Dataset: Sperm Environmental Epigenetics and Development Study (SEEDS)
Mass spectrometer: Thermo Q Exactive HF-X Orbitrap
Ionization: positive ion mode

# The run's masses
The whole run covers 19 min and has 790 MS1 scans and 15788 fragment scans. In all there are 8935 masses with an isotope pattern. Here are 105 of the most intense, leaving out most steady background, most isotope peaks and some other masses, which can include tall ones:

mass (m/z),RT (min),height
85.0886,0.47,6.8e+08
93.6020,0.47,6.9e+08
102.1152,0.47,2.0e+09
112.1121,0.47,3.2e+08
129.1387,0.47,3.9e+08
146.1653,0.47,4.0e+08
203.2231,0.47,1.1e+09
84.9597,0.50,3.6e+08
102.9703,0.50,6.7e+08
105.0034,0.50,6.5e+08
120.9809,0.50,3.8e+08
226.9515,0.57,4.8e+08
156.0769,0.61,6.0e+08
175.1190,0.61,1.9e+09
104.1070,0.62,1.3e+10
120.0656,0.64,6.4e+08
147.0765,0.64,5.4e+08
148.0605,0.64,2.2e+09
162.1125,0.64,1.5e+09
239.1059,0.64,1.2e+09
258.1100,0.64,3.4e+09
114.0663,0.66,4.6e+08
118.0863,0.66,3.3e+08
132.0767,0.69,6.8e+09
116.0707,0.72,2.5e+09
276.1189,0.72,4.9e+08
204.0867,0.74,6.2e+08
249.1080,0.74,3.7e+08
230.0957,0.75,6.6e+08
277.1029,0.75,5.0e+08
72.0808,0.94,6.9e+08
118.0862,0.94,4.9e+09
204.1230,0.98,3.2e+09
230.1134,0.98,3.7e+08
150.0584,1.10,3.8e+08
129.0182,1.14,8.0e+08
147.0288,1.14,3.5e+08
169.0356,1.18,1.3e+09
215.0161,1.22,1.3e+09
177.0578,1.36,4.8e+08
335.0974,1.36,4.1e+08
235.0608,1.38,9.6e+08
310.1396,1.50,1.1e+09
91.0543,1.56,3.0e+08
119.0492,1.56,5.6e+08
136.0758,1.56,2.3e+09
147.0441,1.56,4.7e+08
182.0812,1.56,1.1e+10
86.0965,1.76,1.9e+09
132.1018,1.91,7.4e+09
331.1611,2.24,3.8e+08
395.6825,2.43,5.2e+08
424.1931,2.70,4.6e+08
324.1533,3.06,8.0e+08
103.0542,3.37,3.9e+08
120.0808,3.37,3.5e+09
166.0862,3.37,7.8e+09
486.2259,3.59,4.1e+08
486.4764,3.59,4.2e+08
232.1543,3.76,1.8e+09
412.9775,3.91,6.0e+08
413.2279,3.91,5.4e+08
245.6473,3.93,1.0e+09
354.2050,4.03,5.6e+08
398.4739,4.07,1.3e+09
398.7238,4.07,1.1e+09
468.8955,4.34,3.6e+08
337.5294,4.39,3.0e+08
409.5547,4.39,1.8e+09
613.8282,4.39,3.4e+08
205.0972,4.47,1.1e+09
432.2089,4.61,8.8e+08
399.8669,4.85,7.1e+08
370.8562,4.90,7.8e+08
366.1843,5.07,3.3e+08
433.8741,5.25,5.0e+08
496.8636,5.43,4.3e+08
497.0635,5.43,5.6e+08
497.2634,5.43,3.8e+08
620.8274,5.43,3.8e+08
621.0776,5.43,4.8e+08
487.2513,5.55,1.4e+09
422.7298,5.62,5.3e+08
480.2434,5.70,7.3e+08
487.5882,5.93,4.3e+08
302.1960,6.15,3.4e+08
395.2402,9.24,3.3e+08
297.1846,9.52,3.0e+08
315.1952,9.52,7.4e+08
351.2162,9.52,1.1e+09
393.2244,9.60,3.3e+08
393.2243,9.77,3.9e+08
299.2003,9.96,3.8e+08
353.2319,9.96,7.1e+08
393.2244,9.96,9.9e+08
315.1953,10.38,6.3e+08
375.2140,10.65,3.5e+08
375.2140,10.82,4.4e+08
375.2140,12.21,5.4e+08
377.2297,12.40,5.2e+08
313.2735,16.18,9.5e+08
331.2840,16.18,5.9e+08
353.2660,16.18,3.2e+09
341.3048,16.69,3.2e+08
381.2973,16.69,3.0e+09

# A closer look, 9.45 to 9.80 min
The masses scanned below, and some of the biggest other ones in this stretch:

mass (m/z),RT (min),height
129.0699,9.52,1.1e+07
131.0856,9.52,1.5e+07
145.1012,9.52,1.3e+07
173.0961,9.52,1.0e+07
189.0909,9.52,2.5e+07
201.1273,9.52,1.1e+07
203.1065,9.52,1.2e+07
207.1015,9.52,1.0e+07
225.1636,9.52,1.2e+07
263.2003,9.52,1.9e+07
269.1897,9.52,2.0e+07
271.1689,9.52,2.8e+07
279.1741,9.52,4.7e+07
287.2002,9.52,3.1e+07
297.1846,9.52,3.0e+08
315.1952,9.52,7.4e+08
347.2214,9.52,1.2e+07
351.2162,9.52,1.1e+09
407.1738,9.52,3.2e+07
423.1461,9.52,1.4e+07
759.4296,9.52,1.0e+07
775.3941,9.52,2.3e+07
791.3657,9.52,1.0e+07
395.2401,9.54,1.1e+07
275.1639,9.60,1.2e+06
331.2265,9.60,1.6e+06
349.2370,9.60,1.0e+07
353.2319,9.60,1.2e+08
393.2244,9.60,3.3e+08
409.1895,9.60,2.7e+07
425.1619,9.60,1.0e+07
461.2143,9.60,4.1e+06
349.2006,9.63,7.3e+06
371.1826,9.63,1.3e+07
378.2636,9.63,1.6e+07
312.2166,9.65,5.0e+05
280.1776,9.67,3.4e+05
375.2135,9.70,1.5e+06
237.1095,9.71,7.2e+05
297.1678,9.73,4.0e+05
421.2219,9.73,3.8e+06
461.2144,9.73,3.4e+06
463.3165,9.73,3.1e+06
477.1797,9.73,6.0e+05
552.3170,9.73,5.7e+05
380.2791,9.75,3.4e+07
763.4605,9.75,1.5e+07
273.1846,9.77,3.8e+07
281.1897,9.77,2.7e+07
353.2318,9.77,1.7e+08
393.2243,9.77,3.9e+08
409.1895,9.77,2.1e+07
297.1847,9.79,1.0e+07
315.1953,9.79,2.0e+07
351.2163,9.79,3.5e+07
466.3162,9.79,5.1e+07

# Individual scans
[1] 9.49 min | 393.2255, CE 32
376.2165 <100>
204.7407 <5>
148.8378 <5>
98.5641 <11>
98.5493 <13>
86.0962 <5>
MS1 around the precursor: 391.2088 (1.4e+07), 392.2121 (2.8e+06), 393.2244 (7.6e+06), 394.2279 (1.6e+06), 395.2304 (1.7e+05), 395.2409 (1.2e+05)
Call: Tentative composition C20H34NaO6+. A better scan would help confirm this. Much of the strong signal is not assigned to this ion.

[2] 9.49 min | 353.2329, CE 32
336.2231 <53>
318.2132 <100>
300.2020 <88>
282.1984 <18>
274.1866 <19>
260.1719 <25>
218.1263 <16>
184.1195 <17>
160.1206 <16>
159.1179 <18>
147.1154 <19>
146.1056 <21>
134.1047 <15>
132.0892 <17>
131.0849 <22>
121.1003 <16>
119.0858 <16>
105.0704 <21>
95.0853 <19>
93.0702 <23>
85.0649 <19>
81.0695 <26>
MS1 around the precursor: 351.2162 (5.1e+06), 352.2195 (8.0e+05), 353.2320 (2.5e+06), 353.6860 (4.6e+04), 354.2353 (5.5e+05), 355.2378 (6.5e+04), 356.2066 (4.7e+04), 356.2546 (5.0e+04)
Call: Composition C20H33O5+; not identified further. A better scan would help confirm this. Much of the strong signal is not assigned to this ion.

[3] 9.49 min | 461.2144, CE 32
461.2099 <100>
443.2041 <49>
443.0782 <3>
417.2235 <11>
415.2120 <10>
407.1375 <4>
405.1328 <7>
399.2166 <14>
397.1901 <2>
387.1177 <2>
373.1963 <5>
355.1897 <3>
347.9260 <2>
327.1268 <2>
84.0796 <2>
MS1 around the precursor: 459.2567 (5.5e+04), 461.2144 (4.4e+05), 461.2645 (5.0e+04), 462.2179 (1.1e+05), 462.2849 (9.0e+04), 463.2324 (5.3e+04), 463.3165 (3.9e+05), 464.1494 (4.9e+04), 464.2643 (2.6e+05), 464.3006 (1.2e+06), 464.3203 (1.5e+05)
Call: Losses from the precursor: H2O to 443.2041. No confident formula. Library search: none.

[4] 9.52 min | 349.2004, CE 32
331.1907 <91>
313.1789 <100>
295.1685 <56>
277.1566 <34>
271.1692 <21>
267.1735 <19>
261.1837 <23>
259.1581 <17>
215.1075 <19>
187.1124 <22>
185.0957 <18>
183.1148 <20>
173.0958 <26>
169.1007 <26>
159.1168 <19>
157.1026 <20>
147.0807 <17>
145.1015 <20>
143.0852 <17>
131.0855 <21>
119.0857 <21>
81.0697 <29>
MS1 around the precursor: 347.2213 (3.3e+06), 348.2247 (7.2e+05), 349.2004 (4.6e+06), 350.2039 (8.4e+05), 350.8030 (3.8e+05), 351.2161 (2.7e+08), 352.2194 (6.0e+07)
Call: Losses from the precursor: H2O to 331.1907, 2 H2O to 313.1789, 3 H2O to 295.1685. Fragments with one fitting formula: 169.1007 C13H13+, 159.1168 C12H15+, 145.1015 C11H13+, 143.0852 C11H11+, 131.0855 C10H11+, 119.0857 C9H11+, 81.0697 C6H9+. No confident formula. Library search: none.

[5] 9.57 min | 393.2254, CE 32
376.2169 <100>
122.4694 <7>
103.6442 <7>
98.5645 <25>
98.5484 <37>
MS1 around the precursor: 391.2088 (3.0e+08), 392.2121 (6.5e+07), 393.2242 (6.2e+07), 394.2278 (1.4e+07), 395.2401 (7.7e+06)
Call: Tentative composition C20H34NaO6+. A better scan would help confirm this. Much of the strong signal is not assigned to this ion.

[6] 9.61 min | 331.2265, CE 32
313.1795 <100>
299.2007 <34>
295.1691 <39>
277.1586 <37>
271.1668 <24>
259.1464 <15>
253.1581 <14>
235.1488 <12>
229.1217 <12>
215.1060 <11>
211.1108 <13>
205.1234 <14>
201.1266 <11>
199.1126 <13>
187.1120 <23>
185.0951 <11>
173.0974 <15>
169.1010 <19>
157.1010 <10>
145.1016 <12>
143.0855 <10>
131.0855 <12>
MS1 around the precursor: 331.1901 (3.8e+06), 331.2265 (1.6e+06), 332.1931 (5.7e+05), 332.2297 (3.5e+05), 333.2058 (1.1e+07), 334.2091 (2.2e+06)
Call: Composition C21H31O3+; not identified further. This ion alone may not settle the call. The spectrum may be mixed.

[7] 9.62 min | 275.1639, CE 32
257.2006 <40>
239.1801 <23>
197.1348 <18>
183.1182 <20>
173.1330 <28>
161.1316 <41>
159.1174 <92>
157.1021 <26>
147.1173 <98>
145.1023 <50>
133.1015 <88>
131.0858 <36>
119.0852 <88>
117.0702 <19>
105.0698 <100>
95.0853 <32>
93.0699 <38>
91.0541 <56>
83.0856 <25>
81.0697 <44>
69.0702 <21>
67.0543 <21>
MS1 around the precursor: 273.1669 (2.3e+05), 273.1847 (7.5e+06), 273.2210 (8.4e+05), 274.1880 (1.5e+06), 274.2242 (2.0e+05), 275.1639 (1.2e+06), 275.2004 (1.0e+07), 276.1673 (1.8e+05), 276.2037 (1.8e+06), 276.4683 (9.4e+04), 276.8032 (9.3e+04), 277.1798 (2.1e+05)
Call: Composition C17H23O3+; not identified further. A better scan would help confirm this. Estimated probability 0.98. The spectrum may be mixed.
Peak assignments: 67.0543 = C5H7+ | 69.0702 = C5H9+ | 81.0697 = C6H9+ loss of C11H14O3 | 83.0856 = C6H11+ loss of C11H12O3 | 91.0541 = C7H7+ loss of C10H16O3 | 93.0699 = C7H9+ loss of C10H14O3 | 95.0853 = C7H11+ loss of C10H12O3 | 105.0698 = C8H9+ loss of C9H14O3 | 117.0702 = C9H9+ loss of C8H14O3 | 119.0852 = C9H11+ loss of C8H12O3 | 131.0858 = C10H11+ loss of C7H12O3 | 133.1015 = C10H13+ loss of C7H10O3 | 145.1023 = C11H13+ loss of C6H10O3 | 147.1173 = C11H15+ loss of C6H8O3 | 157.1021 = C12H13+ loss of C5H10O3 | 159.1174 = C12H15+ loss of C5H8O3 | 161.1316 = C12H17+ loss of C5H6O3 | 173.1330 = C13H17+ loss of C4H6O3

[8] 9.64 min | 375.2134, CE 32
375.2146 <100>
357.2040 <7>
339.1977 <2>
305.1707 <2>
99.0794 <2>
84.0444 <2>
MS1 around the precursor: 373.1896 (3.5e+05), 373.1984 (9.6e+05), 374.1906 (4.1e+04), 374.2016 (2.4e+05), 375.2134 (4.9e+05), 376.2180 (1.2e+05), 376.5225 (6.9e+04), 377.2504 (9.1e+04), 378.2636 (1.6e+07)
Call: Composition C20H32NaO5+; not identified further. This ion alone may not settle the call.

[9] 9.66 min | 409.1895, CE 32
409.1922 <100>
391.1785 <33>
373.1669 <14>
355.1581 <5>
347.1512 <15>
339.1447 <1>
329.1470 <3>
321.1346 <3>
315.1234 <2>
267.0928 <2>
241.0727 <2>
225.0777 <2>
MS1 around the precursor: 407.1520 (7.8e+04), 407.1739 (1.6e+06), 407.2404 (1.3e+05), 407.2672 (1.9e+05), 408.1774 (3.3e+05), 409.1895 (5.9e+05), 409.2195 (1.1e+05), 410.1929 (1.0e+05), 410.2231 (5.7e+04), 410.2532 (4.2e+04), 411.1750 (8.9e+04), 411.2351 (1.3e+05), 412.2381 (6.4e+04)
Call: Likely metal adduct ion. Estimated probability 0.63.

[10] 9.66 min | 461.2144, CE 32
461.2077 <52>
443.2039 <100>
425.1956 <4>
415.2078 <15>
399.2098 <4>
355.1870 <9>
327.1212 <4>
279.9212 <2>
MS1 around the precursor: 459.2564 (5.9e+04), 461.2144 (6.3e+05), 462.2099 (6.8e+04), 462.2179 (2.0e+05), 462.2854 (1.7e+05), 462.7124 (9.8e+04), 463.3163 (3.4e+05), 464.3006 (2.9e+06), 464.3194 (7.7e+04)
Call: Losses from the precursor: H2O to 443.2039. No confident formula. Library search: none.

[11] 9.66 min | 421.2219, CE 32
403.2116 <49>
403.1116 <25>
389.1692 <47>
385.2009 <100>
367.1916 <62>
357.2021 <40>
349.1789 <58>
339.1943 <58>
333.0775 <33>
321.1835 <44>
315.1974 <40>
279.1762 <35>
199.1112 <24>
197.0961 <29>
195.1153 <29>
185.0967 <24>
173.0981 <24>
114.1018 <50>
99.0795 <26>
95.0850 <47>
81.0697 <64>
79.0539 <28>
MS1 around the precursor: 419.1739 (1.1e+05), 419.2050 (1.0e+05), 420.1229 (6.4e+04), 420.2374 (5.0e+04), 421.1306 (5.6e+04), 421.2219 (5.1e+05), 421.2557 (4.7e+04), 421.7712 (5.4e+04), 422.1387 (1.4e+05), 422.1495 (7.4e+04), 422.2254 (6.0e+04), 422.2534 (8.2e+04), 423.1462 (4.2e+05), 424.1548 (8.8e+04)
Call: Losses from the precursor: H2O to 403.2116, 2 H2O to 385.2009, 3 H2O to 367.1916. Fragments with one fitting formula: 95.0850 C7H11+, 81.0697 C6H9+, 79.0539 C6H7+. No confident formula. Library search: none.

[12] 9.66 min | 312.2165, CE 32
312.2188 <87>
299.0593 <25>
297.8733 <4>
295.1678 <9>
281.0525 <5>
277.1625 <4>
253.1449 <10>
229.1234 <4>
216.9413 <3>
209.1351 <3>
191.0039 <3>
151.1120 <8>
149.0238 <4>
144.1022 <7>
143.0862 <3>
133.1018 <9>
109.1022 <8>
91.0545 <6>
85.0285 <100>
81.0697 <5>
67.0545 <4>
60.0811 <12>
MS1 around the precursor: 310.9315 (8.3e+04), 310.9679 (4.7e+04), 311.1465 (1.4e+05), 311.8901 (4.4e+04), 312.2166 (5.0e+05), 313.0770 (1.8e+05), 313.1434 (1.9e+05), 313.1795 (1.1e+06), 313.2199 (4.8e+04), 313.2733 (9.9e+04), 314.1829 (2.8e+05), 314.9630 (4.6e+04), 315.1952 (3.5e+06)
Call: [M+H]+ of CAR 10:2, C17H29NO4 (rule-based lipid annotation).
Peak assignments: 60.0811 = C3H10N+ | 81.0697 = C6H9+ | 85.0285 = C4H5O2+ | 91.0545 = C7H7+ | 109.1022 = C8H13+ | 133.1018 = C10H13+ loss of C7H17NO4 | 144.1022 = C7H14NO2+ loss of C10H16O2 | 149.0238 = C8H5O3+ | 151.1120 = C10H15O+ loss of C7H15NO3 | 312.2188 = C17H30NO4+ (precursor)

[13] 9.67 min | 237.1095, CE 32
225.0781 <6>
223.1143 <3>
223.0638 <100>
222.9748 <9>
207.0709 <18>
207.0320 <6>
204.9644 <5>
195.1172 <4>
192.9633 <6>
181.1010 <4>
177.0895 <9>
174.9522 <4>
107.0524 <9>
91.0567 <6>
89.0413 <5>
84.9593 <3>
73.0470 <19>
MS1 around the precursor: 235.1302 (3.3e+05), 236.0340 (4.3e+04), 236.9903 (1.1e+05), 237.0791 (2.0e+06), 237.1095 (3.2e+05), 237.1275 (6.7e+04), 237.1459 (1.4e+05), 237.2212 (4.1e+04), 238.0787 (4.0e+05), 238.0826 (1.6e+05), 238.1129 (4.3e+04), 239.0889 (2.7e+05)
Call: Likely siloxane background ion. Estimated probability 0.95. The spectrum may be mixed.

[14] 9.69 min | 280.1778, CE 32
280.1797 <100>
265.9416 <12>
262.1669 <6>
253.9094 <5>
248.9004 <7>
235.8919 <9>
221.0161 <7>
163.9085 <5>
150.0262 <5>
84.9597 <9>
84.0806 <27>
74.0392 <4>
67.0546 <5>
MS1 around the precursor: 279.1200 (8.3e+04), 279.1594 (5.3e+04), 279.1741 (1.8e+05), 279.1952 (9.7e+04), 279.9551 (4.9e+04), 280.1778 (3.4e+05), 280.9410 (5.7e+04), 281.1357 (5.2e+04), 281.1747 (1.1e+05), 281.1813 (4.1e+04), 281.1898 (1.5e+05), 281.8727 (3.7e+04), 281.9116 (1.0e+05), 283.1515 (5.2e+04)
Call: Losses from the precursor: H2O to 262.1669. Fragments with one fitting formula: 84.0806 C5H10N+, 67.0546 C5H7+. Often a marker: 84.0806 (lysine or pipecolate immonium); isomers are possible. No confident formula. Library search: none.

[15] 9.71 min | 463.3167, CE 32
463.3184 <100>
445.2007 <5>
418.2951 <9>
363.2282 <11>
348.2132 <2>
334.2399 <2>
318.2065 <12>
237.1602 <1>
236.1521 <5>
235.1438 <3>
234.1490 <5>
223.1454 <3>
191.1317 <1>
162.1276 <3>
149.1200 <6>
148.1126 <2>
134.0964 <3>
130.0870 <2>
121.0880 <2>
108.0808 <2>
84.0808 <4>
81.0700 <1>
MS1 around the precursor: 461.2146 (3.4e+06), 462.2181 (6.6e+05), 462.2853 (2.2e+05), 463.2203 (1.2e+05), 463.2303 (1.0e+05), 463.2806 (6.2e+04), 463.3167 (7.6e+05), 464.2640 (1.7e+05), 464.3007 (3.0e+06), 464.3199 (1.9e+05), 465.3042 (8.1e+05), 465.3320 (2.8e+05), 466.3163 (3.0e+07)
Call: Tentative composition C26H43N2O5+. Estimated probability 0.63.
Peak assignments: 81.0700 = C6H9+ | 84.0808 = C5H10N+ | 108.0808 = C7H10N+ | 121.0880 = C8H11N+• | 130.0870 = C6H12NO2+ | 134.0964 = C9H12N+ | 148.1126 = C10H14N+ | 149.1200 = C10H15N+• | 162.1276 = C11H16N+ | 234.1490 = C14H20NO2+ | 235.1438 = C13H19N2O2+ | 236.1521 = C13H20N2O2+• | 237.1602 = C13H21N2O2+ | 318.2065 = C19H28NO3+ loss of C7H15NO2 | 334.2399 = C23H30N2+• | 363.2282 = C20H31N2O4+ loss of C6H12O | 418.2951 = C25H40NO4+ loss of CH3NO | 463.3184 = C26H43N2O5+ (precursor)

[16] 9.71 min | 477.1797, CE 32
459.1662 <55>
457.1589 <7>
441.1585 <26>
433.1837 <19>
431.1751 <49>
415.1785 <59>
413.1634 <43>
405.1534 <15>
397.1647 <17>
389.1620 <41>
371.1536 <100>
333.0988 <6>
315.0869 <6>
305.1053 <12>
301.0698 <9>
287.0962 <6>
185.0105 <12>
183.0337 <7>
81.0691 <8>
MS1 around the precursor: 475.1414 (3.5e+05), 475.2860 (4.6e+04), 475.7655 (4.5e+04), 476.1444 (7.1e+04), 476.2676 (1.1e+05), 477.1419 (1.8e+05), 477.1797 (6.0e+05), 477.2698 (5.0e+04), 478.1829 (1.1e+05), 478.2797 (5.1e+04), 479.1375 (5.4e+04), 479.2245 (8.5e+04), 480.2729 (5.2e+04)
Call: Losses from the precursor: 2 H2O to 441.1585, CH2O2 to 431.1751, CH2O2 + H2O to 413.1634. No confident formula. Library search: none.

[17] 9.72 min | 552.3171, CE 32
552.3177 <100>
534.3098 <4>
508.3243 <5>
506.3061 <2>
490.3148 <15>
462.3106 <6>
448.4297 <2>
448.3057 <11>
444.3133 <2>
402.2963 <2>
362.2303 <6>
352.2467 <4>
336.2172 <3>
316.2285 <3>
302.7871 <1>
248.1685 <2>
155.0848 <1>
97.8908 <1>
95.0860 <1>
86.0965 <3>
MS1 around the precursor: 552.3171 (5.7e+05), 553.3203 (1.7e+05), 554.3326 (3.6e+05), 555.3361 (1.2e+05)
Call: Fragments with one fitting formula: 95.0860 C7H11+, 86.0965 C5H12N+. Often a marker: 86.0965 (leucine or isoleucine immonium); isomers are possible. No confident formula. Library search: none.

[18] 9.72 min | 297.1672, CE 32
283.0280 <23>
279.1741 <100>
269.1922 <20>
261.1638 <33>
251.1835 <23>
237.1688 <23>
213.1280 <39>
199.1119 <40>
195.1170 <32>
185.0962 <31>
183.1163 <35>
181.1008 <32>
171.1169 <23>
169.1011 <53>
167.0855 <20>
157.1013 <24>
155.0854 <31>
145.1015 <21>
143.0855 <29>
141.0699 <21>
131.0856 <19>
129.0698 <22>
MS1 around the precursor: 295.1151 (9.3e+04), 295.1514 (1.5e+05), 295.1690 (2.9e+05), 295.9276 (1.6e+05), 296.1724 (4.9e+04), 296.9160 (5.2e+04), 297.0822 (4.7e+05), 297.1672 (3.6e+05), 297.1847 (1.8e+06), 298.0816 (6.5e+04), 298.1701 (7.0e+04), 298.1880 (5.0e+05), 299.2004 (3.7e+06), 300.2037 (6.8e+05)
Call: Tentative composition C14H26NaO5+. The call may need more than this one scan. The spectrum may be mixed.

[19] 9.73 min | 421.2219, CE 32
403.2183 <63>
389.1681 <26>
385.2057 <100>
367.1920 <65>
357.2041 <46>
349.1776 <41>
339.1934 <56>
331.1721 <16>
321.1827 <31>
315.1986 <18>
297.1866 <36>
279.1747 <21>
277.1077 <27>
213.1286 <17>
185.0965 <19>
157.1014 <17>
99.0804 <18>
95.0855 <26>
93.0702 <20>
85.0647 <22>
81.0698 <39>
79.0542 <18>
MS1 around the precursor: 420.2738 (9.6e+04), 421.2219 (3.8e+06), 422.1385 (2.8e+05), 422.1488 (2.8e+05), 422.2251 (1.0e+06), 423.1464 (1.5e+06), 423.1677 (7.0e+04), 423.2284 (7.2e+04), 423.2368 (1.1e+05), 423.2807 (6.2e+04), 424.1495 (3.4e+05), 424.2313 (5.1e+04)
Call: Fragments with one fitting formula: 157.1014 C12H13+, 99.0804 C6H11O+, 95.0855 C7H11+, 93.0702 C7H9+, 85.0647 C5H9O+, 81.0698 C6H9+, 79.0542 C6H7+. No confident formula. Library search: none.

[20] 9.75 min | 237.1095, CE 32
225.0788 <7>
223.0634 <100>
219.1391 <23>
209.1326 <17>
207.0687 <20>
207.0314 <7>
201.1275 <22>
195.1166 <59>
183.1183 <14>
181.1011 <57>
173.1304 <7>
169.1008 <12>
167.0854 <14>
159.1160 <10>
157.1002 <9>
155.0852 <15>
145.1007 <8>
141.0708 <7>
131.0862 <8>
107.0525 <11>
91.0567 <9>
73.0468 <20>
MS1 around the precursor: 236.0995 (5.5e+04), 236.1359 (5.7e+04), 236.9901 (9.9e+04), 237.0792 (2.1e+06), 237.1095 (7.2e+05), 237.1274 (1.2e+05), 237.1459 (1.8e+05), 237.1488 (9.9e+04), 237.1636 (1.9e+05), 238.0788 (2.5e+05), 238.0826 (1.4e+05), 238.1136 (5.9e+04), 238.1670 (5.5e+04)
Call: Likely siloxane background ion. A better scan would help confirm this. Estimated probability 0.93. The spectrum may be mixed.

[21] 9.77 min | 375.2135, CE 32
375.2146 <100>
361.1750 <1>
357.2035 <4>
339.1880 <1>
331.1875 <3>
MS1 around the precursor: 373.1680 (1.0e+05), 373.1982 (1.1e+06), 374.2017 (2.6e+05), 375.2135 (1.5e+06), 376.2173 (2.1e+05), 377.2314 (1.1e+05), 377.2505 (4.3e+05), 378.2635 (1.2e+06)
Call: Tentative composition C20H32NaO5+. Estimated probability 0.63.
Candidates for C20H32O5 [M+Na]+, with the chance of each: PGI2, CCCCCC(O)C=CC1C(O)CC2OC(=CCCCC(=O)O)CC21 (0.36) | 15-keto-PGF2alpha (LMFA03010026), CCCCCC(=O)C=CC1C(O)CC(O)C1CC=CCCCC(=O)O (0.03) | none of these (0.61)
Peak assignments: 331.1875 = C18H28NaO4+ loss of C2H4O | 357.2035 = C20H30NaO4+ loss of H2O | 375.2146 = C20H32NaO5+ (precursor)

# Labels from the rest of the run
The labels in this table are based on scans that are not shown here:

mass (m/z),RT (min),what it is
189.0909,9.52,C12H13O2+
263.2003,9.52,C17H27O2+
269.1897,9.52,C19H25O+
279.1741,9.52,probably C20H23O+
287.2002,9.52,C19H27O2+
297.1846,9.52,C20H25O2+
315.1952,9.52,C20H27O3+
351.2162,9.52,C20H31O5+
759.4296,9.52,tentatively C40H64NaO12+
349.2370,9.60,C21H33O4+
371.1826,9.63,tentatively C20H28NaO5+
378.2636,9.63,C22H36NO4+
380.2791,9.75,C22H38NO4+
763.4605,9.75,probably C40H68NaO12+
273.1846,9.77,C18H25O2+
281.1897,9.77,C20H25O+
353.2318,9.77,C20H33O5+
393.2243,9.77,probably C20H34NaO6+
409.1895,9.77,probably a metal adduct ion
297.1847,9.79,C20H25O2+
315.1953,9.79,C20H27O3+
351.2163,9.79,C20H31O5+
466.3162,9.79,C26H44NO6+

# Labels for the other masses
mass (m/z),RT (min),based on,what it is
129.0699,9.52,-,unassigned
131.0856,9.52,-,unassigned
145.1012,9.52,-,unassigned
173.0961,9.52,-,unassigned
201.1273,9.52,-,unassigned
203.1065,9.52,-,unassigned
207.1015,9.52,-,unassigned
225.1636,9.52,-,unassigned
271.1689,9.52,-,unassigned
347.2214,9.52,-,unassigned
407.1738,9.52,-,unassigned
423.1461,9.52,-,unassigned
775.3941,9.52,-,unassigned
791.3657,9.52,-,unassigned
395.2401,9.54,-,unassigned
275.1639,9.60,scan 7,probably C17H23O3+ (the spectrum may be mixed)
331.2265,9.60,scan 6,probably C21H31O3+ (the spectrum may be mixed)
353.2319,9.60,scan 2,probably C20H33O5+ (the spectrum may be mixed)
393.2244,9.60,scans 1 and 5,tentatively C20H34NaO6+ (the spectrum may be mixed)
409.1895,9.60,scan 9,probably a metal adduct ion
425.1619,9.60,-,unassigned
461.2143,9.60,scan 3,unassigned
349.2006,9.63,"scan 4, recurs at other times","unassigned (perhaps background, or a peak's tail)"
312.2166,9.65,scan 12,"CAR 10:2, C17H29NO4 [M+H]+"
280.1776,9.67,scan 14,unassigned
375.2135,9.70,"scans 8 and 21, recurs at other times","probably C20H32NaO5+ (perhaps background, or a peak's tail)"
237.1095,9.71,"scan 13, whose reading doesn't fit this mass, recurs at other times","unassigned (perhaps background, or a peak's tail)"
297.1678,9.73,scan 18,tentatively C14H26NaO5+ (the spectrum may be mixed)
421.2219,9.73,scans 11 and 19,unassigned
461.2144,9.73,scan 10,unassigned
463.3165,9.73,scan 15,tentatively C26H43N2O5+
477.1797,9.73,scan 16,unassigned
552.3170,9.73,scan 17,unassigned